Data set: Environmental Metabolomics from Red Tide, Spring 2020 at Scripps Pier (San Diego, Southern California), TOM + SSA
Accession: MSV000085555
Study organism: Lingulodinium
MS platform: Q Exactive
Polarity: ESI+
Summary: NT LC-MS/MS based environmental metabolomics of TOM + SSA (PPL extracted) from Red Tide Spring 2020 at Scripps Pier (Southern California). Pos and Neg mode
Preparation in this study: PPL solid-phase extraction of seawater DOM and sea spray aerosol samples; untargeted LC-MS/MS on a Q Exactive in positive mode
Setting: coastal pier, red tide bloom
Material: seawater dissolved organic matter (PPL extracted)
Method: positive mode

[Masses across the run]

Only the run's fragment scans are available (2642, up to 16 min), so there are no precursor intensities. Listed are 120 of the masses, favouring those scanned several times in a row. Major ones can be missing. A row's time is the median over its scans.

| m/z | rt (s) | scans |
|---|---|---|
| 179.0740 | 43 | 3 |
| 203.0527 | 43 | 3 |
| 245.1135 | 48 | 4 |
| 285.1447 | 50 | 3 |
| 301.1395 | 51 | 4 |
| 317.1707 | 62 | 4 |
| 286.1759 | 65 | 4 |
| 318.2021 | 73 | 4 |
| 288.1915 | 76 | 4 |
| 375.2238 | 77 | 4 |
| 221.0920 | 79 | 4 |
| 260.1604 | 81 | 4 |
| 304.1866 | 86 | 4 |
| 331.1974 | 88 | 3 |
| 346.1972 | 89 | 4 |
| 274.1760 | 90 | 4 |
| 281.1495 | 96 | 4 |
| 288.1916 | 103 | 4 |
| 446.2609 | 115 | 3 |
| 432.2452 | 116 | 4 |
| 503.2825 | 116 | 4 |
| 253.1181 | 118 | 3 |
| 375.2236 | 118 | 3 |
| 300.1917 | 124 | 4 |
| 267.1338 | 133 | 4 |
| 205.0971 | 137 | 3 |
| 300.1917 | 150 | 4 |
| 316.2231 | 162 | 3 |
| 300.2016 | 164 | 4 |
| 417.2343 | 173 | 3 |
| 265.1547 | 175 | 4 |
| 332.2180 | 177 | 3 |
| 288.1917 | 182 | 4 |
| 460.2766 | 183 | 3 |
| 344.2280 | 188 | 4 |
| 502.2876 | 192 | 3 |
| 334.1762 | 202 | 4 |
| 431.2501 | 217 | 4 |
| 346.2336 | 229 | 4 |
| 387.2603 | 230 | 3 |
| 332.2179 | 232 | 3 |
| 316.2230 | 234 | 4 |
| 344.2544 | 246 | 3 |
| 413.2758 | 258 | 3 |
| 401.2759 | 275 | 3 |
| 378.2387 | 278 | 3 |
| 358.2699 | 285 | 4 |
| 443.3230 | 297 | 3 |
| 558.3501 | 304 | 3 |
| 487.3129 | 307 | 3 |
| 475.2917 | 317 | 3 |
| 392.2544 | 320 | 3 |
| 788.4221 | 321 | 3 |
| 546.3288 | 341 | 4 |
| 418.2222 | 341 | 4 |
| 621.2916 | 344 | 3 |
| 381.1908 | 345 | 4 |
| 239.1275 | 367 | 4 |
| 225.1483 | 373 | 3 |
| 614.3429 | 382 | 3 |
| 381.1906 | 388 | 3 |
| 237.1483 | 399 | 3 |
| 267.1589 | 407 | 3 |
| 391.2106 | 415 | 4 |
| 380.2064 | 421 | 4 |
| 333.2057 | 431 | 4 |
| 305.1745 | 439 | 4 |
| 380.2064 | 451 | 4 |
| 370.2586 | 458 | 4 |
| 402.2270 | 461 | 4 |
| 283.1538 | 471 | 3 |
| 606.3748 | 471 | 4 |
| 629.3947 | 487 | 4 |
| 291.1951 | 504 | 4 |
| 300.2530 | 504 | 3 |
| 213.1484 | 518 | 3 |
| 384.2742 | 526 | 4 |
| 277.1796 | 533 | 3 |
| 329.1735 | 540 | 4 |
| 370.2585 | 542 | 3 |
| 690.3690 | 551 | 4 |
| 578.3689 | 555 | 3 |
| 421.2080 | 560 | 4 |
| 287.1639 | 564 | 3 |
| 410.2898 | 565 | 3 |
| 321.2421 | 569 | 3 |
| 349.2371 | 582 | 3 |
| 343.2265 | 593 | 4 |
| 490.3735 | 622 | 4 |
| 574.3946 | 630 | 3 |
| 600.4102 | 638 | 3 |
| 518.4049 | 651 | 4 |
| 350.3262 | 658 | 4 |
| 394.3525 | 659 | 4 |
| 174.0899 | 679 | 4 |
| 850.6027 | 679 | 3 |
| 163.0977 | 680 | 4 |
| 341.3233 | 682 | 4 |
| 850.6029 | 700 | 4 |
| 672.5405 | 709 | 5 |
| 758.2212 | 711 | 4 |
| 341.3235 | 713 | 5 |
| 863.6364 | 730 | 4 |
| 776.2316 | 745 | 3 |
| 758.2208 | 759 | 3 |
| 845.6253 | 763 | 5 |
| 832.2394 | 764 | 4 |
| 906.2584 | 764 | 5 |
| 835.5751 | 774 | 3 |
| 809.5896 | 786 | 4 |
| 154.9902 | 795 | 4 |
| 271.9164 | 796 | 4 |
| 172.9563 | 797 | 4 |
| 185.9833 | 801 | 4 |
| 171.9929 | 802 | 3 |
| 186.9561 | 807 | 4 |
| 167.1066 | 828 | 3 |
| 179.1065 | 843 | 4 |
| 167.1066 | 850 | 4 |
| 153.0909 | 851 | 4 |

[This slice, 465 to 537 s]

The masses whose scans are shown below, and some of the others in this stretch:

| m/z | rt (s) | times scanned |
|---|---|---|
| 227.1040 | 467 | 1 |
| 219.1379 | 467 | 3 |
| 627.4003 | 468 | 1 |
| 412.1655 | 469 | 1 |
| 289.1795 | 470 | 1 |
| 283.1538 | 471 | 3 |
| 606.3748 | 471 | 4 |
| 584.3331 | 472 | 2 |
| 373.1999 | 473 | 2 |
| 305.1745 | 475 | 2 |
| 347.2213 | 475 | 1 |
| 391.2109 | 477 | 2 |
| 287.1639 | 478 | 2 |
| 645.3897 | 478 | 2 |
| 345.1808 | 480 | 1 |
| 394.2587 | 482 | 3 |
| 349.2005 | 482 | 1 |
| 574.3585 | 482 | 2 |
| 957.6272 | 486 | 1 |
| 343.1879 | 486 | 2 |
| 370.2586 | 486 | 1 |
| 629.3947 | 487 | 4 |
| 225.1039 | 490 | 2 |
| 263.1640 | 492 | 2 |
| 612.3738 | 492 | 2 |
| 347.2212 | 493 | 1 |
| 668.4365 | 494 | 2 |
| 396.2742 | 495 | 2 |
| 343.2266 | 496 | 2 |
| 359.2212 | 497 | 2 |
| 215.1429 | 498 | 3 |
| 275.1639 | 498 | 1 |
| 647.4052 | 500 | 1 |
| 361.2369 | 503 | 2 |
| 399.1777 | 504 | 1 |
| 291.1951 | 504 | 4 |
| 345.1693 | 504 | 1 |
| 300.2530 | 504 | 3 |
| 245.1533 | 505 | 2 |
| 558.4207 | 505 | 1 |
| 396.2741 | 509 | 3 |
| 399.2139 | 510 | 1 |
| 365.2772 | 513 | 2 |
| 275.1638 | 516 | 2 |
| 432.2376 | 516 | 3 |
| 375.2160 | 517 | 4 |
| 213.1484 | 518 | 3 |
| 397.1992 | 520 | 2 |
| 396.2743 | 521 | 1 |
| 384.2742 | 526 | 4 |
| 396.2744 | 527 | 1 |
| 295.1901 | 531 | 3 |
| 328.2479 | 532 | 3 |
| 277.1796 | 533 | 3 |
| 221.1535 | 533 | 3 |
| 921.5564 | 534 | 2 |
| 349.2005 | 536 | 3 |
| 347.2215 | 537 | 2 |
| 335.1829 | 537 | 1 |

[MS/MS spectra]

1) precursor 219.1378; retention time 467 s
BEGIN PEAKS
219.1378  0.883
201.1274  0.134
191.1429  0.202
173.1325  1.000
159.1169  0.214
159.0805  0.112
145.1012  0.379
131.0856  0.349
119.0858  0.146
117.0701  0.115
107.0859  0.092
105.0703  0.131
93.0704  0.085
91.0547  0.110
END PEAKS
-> Level 3: related to the [M+H-H2O]+ ion of parthenolide, C=C1C(=O)OC2C1CCC(C)=CCCC1(C)OC21, with -C (-12.0000 Da). (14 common, 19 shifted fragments) That gives C14H19O2+. The link is tentative.
Annotated peaks:
219.1378 C14H19O2+ precursor
201.1274 C14H17O+ loss of H2O
191.1429 C13H19O+ loss of CO
173.1325 C13H17+ loss of CH2O2
159.1169 C12H15+ loss of C2H4O2
159.0805 C11H11O+ loss of C3H8O
145.1012 C11H13+ loss of C3H6O2
131.0856 C10H11+ loss of C4H8O2
119.0858 C9H11+
117.0701 C9H9+
107.0859 C8H11+
105.0703 C8H9+
93.0704 C7H9+
91.0547 C7H7+

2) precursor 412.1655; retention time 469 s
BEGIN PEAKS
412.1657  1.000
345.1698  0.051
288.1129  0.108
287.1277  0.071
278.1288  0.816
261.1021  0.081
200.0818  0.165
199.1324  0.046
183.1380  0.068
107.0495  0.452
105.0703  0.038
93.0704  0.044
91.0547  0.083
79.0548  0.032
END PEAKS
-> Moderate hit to Coelenteramide, OC(Cc1ccc(O)cc1)=Nc1ncc(-c2ccc(O)cc2)nc1Cc1ccccc1; C25H21N3O3 as [M+H]+. The formula is firmer than the structure.
Annotated peaks:
412.1657 C25H22N3O3+ precursor
288.1129 C18H14N3O+
278.1288 C17H16N3O+
261.1021 C17H13N2O+
200.0818 C11H10N3O+
107.0495 C7H7O+
91.0547 C7H7+

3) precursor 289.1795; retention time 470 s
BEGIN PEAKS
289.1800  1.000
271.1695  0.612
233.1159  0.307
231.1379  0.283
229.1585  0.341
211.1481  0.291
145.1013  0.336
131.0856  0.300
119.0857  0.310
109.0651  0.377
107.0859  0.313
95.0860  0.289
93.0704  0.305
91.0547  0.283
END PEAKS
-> Level 3: related to the [M+H-H2O]+ ion of 7-hydroxy-1,4a-dimethyl-9-oxo-7-propan-2-yl-2,3,4,4b,5,6,10,10a-octahydrophenanthrene-1-carboxylic acid, CC(C)C1(O)C=C2C(=O)CC3C(C)(C(=O)O)CCCC3(C)C2CC1, with -C2H4 (-28.0313 Da). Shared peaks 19, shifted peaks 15. That gives C18H25O3+. The formula is firmer than the structure.
Annotated peaks:
289.1800 C18H25O3+ precursor
271.1695 C18H23O2+ loss of H2O
211.1481 C16H19+ loss of C2H6O3
145.1013 C11H13+
131.0856 C10H11+
119.0857 C9H11+
107.0859 C8H11+
95.0860 C7H11+
93.0704 C7H9+
91.0547 C7H7+

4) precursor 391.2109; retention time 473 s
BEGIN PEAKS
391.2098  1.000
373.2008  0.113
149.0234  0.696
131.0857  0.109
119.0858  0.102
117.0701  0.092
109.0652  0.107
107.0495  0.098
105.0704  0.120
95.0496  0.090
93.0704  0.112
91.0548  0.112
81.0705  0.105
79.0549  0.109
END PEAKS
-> The ion is C22H31O6+. This ion alone may not settle the call. (p = 0.93).
Annotated peaks:
391.2098 C22H31O6+ precursor
373.2008 C22H29O5+ loss of H2O
149.0234 C8H5O3+
131.0857 C10H11+
119.0858 C9H11+
117.0701 C9H9+
109.0652 C7H9O+
107.0495 C7H7O+
105.0704 C8H9+
95.0496 C6H7O+
93.0704 C7H9+
91.0548 C7H7+
81.0705 C6H9+
79.0549 C6H7+

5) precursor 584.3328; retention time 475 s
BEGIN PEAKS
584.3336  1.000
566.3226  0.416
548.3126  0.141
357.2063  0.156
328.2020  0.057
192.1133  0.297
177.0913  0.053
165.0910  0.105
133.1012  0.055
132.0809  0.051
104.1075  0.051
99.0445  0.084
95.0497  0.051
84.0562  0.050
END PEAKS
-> The ion is C32H46N3O7+. (p = 0.93).
Annotated peaks:
584.3336 C32H46N3O7+ precursor
566.3226 C32H44N3O6+ loss of H2O
548.3126 C32H42N3O5+ loss of 2 H2O
357.2063 C22H29O4+
328.2020 C19H26N3O2+
192.1133 C10H14N3O+
177.0913 C11H13O2+
165.0910 C10H13O2+
133.1012 C10H13+
132.0809 C9H10N+
104.1075 C5H14NO+
99.0445 C5H7O2+
95.0497 C6H7O+
84.0562 C3H6N3+
Chance of each structure for C32H45N3O7 [M+H]+:
CCNC(CCC1=CCNC(N)=C1)COc1cc(C2CC(O)CC(CCc3ccc(O)c(OC)c3)O2)cc(OC)c1O, p=0.10
other, p=0.90

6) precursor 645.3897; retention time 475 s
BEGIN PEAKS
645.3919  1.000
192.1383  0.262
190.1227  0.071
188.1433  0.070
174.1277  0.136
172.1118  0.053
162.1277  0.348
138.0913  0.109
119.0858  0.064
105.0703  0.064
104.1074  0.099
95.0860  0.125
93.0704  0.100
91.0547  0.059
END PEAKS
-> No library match. Candidate ion formulas, none certain: C39H53N2O6+, score 0.66. Top candidate: [M+H]+ of C39H52N2O6. Assuming C39H53N2O6+: assigned ions: 192.1383 C12H18NO+, 190.1227 C12H16NO+, 188.1433 C13H18N+, 174.1277 C12H16N+, 172.1118 C12H14N+, 162.1277 C11H16N+, 138.0913 C8H12NO+, 119.0858 C9H11+, 105.0703 C8H9+, 104.1074 C5H14NO+, 95.0860 C7H11+, 93.0704 C7H9+, 91.0547 C7H7+.

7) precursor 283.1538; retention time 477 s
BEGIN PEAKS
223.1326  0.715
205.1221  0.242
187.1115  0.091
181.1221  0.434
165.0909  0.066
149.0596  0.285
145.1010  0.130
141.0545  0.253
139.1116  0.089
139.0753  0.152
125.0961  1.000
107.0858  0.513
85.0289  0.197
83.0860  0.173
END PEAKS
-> Likely formula C15H22O5 ([M+H]+, ion C15H23O5+). (p = 0.89).
Annotated peaks:
223.1326 C13H19O3+ loss of C2H4O2
205.1221 C13H17O2+ loss of C2H6O3
187.1115 C13H15O+
181.1221 C11H17O2+
165.0909 C10H13O2+
149.0596 C9H9O2+
145.1010 C11H13+
141.0545 C7H9O3+
139.1116 C9H15O+
139.0753 C8H11O2+
125.0961 C8H13O+
107.0858 C8H11+
85.0289 C4H5O2+
83.0860 C6H11+

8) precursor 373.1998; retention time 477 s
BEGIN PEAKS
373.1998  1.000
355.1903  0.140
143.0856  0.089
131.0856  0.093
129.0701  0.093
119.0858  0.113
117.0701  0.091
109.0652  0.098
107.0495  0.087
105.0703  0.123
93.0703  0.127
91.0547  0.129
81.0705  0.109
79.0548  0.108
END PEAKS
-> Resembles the [M+H]+ spectrum of Canrenoic acid (CC12CCC(=O)C=C1C=CC1C2CCC2(C)C1CCC2(O)CCC(=O)O, m/z 359.2217); the precursor differs by +O -H2. 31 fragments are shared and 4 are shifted. So [M+H]+ of C22H28O5. The formula is firmer than the structure.
Annotated peaks:
373.1998 C22H29O5+ precursor
143.0856 C11H11+
131.0856 C10H11+
129.0701 C10H9+
119.0858 C9H11+
117.0701 C9H9+
109.0652 C7H9O+
107.0495 C7H7O+
105.0703 C8H9+
93.0703 C7H9+
91.0547 C7H7+
81.0705 C6H9+
79.0548 C6H7+

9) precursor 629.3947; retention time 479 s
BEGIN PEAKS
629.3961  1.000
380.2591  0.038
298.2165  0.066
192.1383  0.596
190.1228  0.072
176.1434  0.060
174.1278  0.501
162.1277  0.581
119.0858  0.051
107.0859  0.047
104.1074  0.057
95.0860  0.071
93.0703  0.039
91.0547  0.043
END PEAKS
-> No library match. Candidate ion formulas, none certain: C39H53N2O5+, score 0.41. Fragments with one fitting formula: 174.1278 C12H16N+, 162.1277 C11H16N+, 119.0858 C9H11+, 107.0859 C8H11+, 104.1074 C5H14NO+, 95.0860 C7H11+, 93.0703 C7H9+, 91.0547 C7H7+.

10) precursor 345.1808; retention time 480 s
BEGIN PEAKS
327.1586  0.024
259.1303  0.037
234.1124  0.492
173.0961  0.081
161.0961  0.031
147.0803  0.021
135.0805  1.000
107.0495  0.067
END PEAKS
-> The ion is C19H25N2O4+. (p = 0.97).
Annotated peaks:
234.1124 C13H16NO3+
173.0961 C12H13O+
135.0805 C9H11O+
107.0495 C7H7O+

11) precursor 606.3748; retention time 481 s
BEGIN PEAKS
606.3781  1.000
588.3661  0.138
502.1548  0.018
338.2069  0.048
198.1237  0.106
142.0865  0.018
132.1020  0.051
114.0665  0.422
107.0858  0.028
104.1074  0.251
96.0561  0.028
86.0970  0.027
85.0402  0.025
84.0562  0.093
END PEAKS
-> Ion formula probably C32H52N3O8+. (p = 0.61).
Annotated peaks:
606.3781 C32H52N3O8+ precursor
588.3661 C32H50N3O7+ loss of H2O
338.2069 C17H28N3O4+
198.1237 C9H16N3O2+
142.0865 C7H12NO2+
132.1020 C6H14NO2+
114.0665 C4H8N3O+
107.0858 C8H11+
104.1074 C5H14NO+
96.0561 C4H6N3+
86.0970 C5H12N+
85.0402 C3H5N2O+
84.0562 C3H6N3+

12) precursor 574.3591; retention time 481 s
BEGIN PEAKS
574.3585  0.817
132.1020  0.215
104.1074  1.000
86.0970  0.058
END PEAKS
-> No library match. Candidate ion formulas, none certain: C29H52NO10+, score 0.25. Fragments with one fitting formula: 132.1020 C6H14NO2+, 104.1074 C5H14NO+, 86.0970 C5H12N+. Often a marker: 104.1074 (choline); isomers are possible.

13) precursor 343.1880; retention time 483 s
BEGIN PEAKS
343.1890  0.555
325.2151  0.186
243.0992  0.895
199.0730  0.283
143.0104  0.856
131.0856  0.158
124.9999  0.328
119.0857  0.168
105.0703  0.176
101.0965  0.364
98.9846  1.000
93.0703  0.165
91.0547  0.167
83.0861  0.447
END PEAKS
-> Tentatively bis(2-butoxyethyl) 2-hydroxyethyl phosphate, CCCCOCCOP(=O)(OCCO)OCCOCCCC (C14H31O7P, [M+H]+). (p = 0.56). Class: Organic phosphoric acids and derivatives.
Annotated peaks:
343.1890 C14H32O7P+ precursor
243.0992 C8H20O6P+
199.0730 C6H16O5P+
143.0104 C2H8O5P+
131.0856 C10H11+
124.9999 C2H6O4P+
119.0857 C9H11+
105.0703 C8H9+
101.0965 C6H13O+
98.9846 H4O4P+
93.0703 C7H9+
91.0547 C7H7+
83.0861 C6H11+
Chance of each structure for C14H31O7P [M+H]+:
bis(2-butoxyethyl) 2-hydroxyethyl phosphate, CCCCOCCOP(=O)(OCCO)OCCOCCCC, p=0.56
CCCCOCCOCCOP(=O)(O)OCCOCCCC (in silico), p=0.05
other, p=0.39

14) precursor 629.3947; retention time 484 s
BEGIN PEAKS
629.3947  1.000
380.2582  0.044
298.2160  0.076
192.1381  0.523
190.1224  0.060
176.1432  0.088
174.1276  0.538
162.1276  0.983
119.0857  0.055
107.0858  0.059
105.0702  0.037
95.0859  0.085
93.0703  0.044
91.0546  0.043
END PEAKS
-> Ion formula probably C36H55N2O7+. What was isolated is the M+2 isotope of that ion. (p = 0.50)

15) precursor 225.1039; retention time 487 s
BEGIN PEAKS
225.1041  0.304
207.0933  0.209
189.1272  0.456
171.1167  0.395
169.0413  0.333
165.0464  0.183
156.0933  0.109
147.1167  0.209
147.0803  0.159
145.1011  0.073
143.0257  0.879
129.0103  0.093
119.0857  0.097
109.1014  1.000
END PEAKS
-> Likely formula C13H17ClO ([M+H]+, ion C13H18ClO+). (p = 0.79).
Annotated peaks:
225.1041 C13H18ClO+ precursor
207.0933 C13H16Cl+ loss of H2O
189.1272 C13H17O+ loss of HCl
171.1167 C13H15+
169.0413 C9H10ClO+ loss of C4H8
165.0464 C10H10Cl+ loss of C3H8O
147.1167 C11H15+ loss of C2H3ClO
147.0803 C10H11O+ loss of C3H7Cl
145.1011 C11H13+ loss of C2H5ClO
143.0257 C7H8ClO+ loss of C6H10
129.0103 C6H6ClO+ loss of C7H12
119.0857 C9H11+
109.1014 C8H13+

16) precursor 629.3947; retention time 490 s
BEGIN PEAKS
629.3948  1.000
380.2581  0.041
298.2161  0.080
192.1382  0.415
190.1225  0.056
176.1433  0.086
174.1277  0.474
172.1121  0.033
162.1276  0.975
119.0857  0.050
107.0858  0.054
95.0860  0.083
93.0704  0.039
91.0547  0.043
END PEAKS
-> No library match. Candidate ion formulas, none certain: C39H53N2O5+, score 0.44. Fragments with one fitting formula: 174.1277 C12H16N+, 162.1276 C11H16N+, 119.0857 C9H11+, 107.0858 C8H11+, 95.0860 C7H11+.

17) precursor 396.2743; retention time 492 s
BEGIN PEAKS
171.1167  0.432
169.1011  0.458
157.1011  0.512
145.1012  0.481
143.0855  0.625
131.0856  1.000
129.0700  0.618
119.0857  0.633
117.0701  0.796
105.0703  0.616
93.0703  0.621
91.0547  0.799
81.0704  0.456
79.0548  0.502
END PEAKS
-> Likely formula C22H34O5 ([M+NH4]+, ion C22H38NO5+). (p = 0.90).
Annotated peaks:
171.1167 C13H15+
169.1011 C13H13+
157.1011 C12H13+
145.1012 C11H13+
143.0855 C11H11+
131.0856 C10H11+
129.0700 C10H9+
119.0857 C9H11+
117.0701 C9H9+
105.0703 C8H9+
93.0703 C7H9+
91.0547 C7H7+
81.0704 C6H9+
79.0548 C6H7+

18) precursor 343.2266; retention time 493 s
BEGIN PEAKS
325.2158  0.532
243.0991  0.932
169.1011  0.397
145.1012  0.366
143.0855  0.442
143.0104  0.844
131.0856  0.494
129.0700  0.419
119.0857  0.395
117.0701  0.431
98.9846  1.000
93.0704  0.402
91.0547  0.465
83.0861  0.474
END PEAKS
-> Elutes with scan 17, and together they fit one molecule, C22H34O5, as [M+NH4]+ there and [M+H-2H2O]+ here. So this ion is probably C22H31O3+.
Annotated peaks:
325.2158 C22H29O2+ loss of H2O
169.1011 C13H13+
145.1012 C11H13+
143.0855 C11H11+
131.0856 C10H11+
129.0700 C10H9+
119.0857 C9H11+
117.0701 C9H9+
93.0704 C7H9+
91.0547 C7H7+
83.0861 C6H11+

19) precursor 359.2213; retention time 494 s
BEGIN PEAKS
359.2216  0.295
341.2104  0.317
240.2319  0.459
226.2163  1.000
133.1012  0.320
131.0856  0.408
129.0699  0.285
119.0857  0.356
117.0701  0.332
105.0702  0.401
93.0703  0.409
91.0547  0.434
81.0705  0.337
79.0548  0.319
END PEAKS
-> Likely formula C22H30O4 ([M+H]+, ion C22H31O4+). (p = 0.93).
Annotated peaks:
359.2216 C22H31O4+ precursor
341.2104 C22H29O3+ loss of H2O
133.1012 C10H13+
131.0856 C10H11+
129.0699 C10H9+
119.0857 C9H11+
117.0701 C9H9+
105.0702 C8H9+
93.0703 C7H9+
91.0547 C7H7+
81.0705 C6H9+
79.0548 C6H7+
Chance of each structure for C22H30O4 [M+H]+:
Canrenoic acid, CC12CCC(=O)C=C1C=CC1C2CCC2(C)C1CCC2(O)CCC(=O)O, p=0.23
13-epi-13-J4-NeuroP, CCC1C(=O)C=CC1C=CC(O)CC=CCC=CCC=CCCC(=O)O, p=0.04
other, p=0.73

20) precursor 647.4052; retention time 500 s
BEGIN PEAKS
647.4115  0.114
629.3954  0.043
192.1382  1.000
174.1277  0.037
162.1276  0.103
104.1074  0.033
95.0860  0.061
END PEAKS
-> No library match. Candidate ion formulas, none certain: C39H55N2O6+, score 0.75. Top candidate: [M+H]+ of C39H54N2O6. Assuming C39H55N2O6+: fragments: 629.3954 C39H53N2O5+, 192.1382 C12H18NO+, 162.1276 C11H16N+, 95.0860 C7H11+.

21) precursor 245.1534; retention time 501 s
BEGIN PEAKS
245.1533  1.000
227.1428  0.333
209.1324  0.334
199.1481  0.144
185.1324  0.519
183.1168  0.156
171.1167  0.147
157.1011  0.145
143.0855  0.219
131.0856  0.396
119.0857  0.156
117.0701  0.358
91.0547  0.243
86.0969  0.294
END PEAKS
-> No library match. Formula: undetermined. Losses from the precursor: H2O to 227.1428, 2 H2O to 209.1324, CH2O2 to 199.1481, C2H4O2 to 185.1324. Fragments with one fitting formula: 171.1167 C13H15+, 157.1011 C12H13+, 143.0855 C11H11+, 131.0856 C10H11+, 119.0857 C9H11+, 117.0701 C9H9+, 91.0547 C7H7+, 86.0969 C5H12N+. Often a marker: 91.0547 (benzyl or tropylium), 86.0969 (leucine or isoleucine immonium); isomers are possible.

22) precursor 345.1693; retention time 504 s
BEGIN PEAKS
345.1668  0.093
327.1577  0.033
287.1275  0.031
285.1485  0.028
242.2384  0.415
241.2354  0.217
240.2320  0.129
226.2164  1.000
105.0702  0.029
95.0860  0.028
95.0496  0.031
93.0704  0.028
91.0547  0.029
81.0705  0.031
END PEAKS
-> The ion is C20H25O5+. This scan alone may not settle the call. Some main peaks are unassigned, so the spectrum may be mixed.

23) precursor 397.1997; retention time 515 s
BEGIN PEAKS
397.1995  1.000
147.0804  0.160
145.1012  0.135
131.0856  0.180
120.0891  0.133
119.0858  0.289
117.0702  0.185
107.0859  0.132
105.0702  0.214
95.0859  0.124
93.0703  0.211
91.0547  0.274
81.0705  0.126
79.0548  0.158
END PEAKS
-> Likely formula C22H30O5 ([M+Na]+, ion C22H30NaO5+). (p = 0.78).
Annotated peaks:
397.1995 C22H30NaO5+ precursor
147.0804 C10H11O+
145.1012 C11H13+
131.0856 C10H11+
119.0858 C9H11+
117.0702 C9H9+
107.0859 C8H11+
105.0702 C8H9+
95.0859 C7H11+
93.0703 C7H9+
91.0547 C7H7+
81.0705 C6H9+
79.0548 C6H7+

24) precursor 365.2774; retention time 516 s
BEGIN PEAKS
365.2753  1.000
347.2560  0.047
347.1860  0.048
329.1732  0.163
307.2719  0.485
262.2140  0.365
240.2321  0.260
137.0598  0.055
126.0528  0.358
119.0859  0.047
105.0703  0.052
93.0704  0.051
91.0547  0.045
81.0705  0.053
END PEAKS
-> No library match. Formula: undetermined. Fragments with one fitting formula: 137.0598 C8H9O2+, 119.0859 C9H11+, 105.0703 C8H9+, 93.0704 C7H9+, 91.0547 C7H7+.

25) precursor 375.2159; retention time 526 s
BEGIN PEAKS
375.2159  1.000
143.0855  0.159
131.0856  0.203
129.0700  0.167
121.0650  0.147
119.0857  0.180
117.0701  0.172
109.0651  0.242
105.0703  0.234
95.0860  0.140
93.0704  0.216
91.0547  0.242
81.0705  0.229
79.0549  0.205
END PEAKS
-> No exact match. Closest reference: Bufarenogin, CC12CCC(O)CC1CCC1C2C(=O)C(O)C2(C)C(c3ccc(=O)oc3)CCC12O ([M+H]+ 417.2272), shifted by -42.0106 (-C2H2O). 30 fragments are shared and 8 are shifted. Formula C22H30O5, [M+H]+. The link is tentative.
Annotated peaks:
375.2159 C22H31O5+ precursor
143.0855 C11H11+
131.0856 C10H11+
129.0700 C10H9+
121.0650 C8H9O+
119.0857 C9H11+
117.0701 C9H9+
109.0651 C7H9O+
105.0703 C8H9+
95.0860 C7H11+
93.0704 C7H9+
91.0547 C7H7+
81.0705 C6H9+
79.0549 C6H7+

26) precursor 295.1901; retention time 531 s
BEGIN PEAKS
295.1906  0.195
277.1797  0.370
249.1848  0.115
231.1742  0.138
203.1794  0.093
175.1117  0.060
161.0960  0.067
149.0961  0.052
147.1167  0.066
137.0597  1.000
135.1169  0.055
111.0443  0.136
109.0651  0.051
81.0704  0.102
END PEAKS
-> Likely formula C17H26O4 ([M+H]+, ion C17H27O4+). (p = 0.85).
Annotated peaks:
295.1906 C17H27O4+ precursor
277.1797 C17H25O3+ loss of H2O
249.1848 C16H25O2+ loss of CH2O2
231.1742 C16H23O+ loss of CH2O2 + H2O
203.1794 C15H23+ loss of C2H4O4
175.1117 C12H15O+
161.0960 C11H13O+
149.0961 C10H13O+
147.1167 C11H15+
137.0597 C8H9O2+
135.1169 C10H15+
111.0443 C6H7O2+
109.0651 C7H9O+
81.0704 C6H9+

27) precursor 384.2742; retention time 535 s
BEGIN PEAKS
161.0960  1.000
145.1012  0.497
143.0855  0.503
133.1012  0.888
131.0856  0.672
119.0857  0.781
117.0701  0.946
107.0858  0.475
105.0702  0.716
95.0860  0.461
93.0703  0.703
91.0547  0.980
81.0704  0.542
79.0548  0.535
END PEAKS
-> Likely formula C21H34O5 ([M+NH4]+, ion C21H38NO5+). (p = 0.95).
Annotated peaks:
161.0960 C11H13O+
145.1012 C11H13+
143.0855 C11H11+
133.1012 C10H13+
131.0856 C10H11+
119.0857 C9H11+
117.0701 C9H9+
107.0858 C8H11+
105.0702 C8H9+
95.0860 C7H11+
93.0703 C7H9+
91.0547 C7H7+
81.0704 C6H9+
79.0548 C6H7+

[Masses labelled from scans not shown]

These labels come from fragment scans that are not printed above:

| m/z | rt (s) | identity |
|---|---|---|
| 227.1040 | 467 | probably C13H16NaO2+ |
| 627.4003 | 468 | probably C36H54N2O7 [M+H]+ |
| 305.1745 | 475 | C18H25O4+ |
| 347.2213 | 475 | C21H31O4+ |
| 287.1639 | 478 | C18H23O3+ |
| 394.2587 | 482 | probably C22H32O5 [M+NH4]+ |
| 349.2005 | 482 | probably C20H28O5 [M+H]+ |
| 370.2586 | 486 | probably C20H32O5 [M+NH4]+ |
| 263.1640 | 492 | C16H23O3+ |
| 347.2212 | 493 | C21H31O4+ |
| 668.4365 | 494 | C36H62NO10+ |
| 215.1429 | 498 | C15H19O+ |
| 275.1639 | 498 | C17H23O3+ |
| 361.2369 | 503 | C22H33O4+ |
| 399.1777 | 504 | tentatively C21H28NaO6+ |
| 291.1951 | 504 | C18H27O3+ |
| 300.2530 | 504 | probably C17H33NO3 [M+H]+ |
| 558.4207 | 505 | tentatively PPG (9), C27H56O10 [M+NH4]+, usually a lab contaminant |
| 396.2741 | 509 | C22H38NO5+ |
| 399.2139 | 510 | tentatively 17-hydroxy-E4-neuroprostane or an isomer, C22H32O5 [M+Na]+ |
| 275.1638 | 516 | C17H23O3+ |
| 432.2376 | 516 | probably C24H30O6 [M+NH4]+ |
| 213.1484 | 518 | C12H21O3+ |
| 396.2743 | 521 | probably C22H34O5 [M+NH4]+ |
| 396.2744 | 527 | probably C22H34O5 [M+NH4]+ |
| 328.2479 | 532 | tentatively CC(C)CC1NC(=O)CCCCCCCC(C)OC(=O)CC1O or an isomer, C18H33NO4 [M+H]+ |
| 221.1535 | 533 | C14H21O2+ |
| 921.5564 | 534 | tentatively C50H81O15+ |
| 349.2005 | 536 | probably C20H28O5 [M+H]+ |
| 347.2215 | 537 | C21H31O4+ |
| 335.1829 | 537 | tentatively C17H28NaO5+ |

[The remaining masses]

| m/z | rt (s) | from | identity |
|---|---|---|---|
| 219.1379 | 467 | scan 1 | C14H19O2+ |
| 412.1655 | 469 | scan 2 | tentatively Coelenteramide or an isomer, C25H21N3O3 [M+H]+ |
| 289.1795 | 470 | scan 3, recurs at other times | C18H25O3+ (perhaps background, or a peak's tail) |
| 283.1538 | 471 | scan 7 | probably C15H22O5 [M+H]+ |
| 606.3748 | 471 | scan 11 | tentatively C32H52N3O8+ |
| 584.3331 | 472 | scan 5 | C32H46N3O7+ |
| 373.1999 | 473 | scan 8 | probably C22H28O5 [M+H]+ |
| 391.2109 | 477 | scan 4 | probably C22H31O6+ |
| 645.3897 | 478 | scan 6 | no label |
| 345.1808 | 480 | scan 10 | C19H25N2O4+ |
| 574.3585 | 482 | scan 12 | no label |
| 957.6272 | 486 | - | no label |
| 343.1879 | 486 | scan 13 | tentatively bis(2-butoxyethyl) 2-hydroxyethyl phosphate, C14H31O7P [M+H]+, usually a lab contaminant |
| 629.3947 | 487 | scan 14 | perhaps an isotope peak of C36H55N2O7+ |
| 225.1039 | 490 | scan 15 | probably C13H17ClO [M+H]+ |
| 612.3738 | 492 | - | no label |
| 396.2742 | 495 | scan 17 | probably C22H34O5 [M+NH4]+ |
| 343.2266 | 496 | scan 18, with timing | probably [M+H-2H2O]+ of the molecule that gives 396.2742 (C22H34O5) |
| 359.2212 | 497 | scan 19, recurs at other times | probably C22H30O4 [M+H]+ (perhaps background, or a peak's tail) |
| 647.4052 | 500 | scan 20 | no label |
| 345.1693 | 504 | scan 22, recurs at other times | probably C20H25O5+ (the spectrum may be mixed) (perhaps background, or a peak's tail) |
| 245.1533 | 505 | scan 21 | no label |
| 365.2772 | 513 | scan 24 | no label |
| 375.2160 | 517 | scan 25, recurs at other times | probably C22H30O5 [M+H]+ (perhaps background, or a peak's tail) |
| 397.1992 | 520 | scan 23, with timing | probably C22H30O5 [M+Na]+, though it may just be [M+H-H2O]+ of the molecule that gives 432.2376 (C24H30O6) |
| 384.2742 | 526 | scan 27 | probably C21H34O5 [M+NH4]+ |
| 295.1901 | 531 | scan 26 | probably C17H26O4 [M+H]+ |
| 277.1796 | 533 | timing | probably [M+H-H2O]+ of the molecule that gives 295.1901 (C17H26O4) |

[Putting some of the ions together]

- At 495 s, 2 masses probably come from one molecule, C22H34O5: 396.2742 [M+NH4]+ and 343.2266 [M+H-2H2O]+.
- At 531 s, 2 masses probably come from one molecule, C17H26O4: 295.1901 [M+H]+ and 277.1796 [M+H-H2O]+.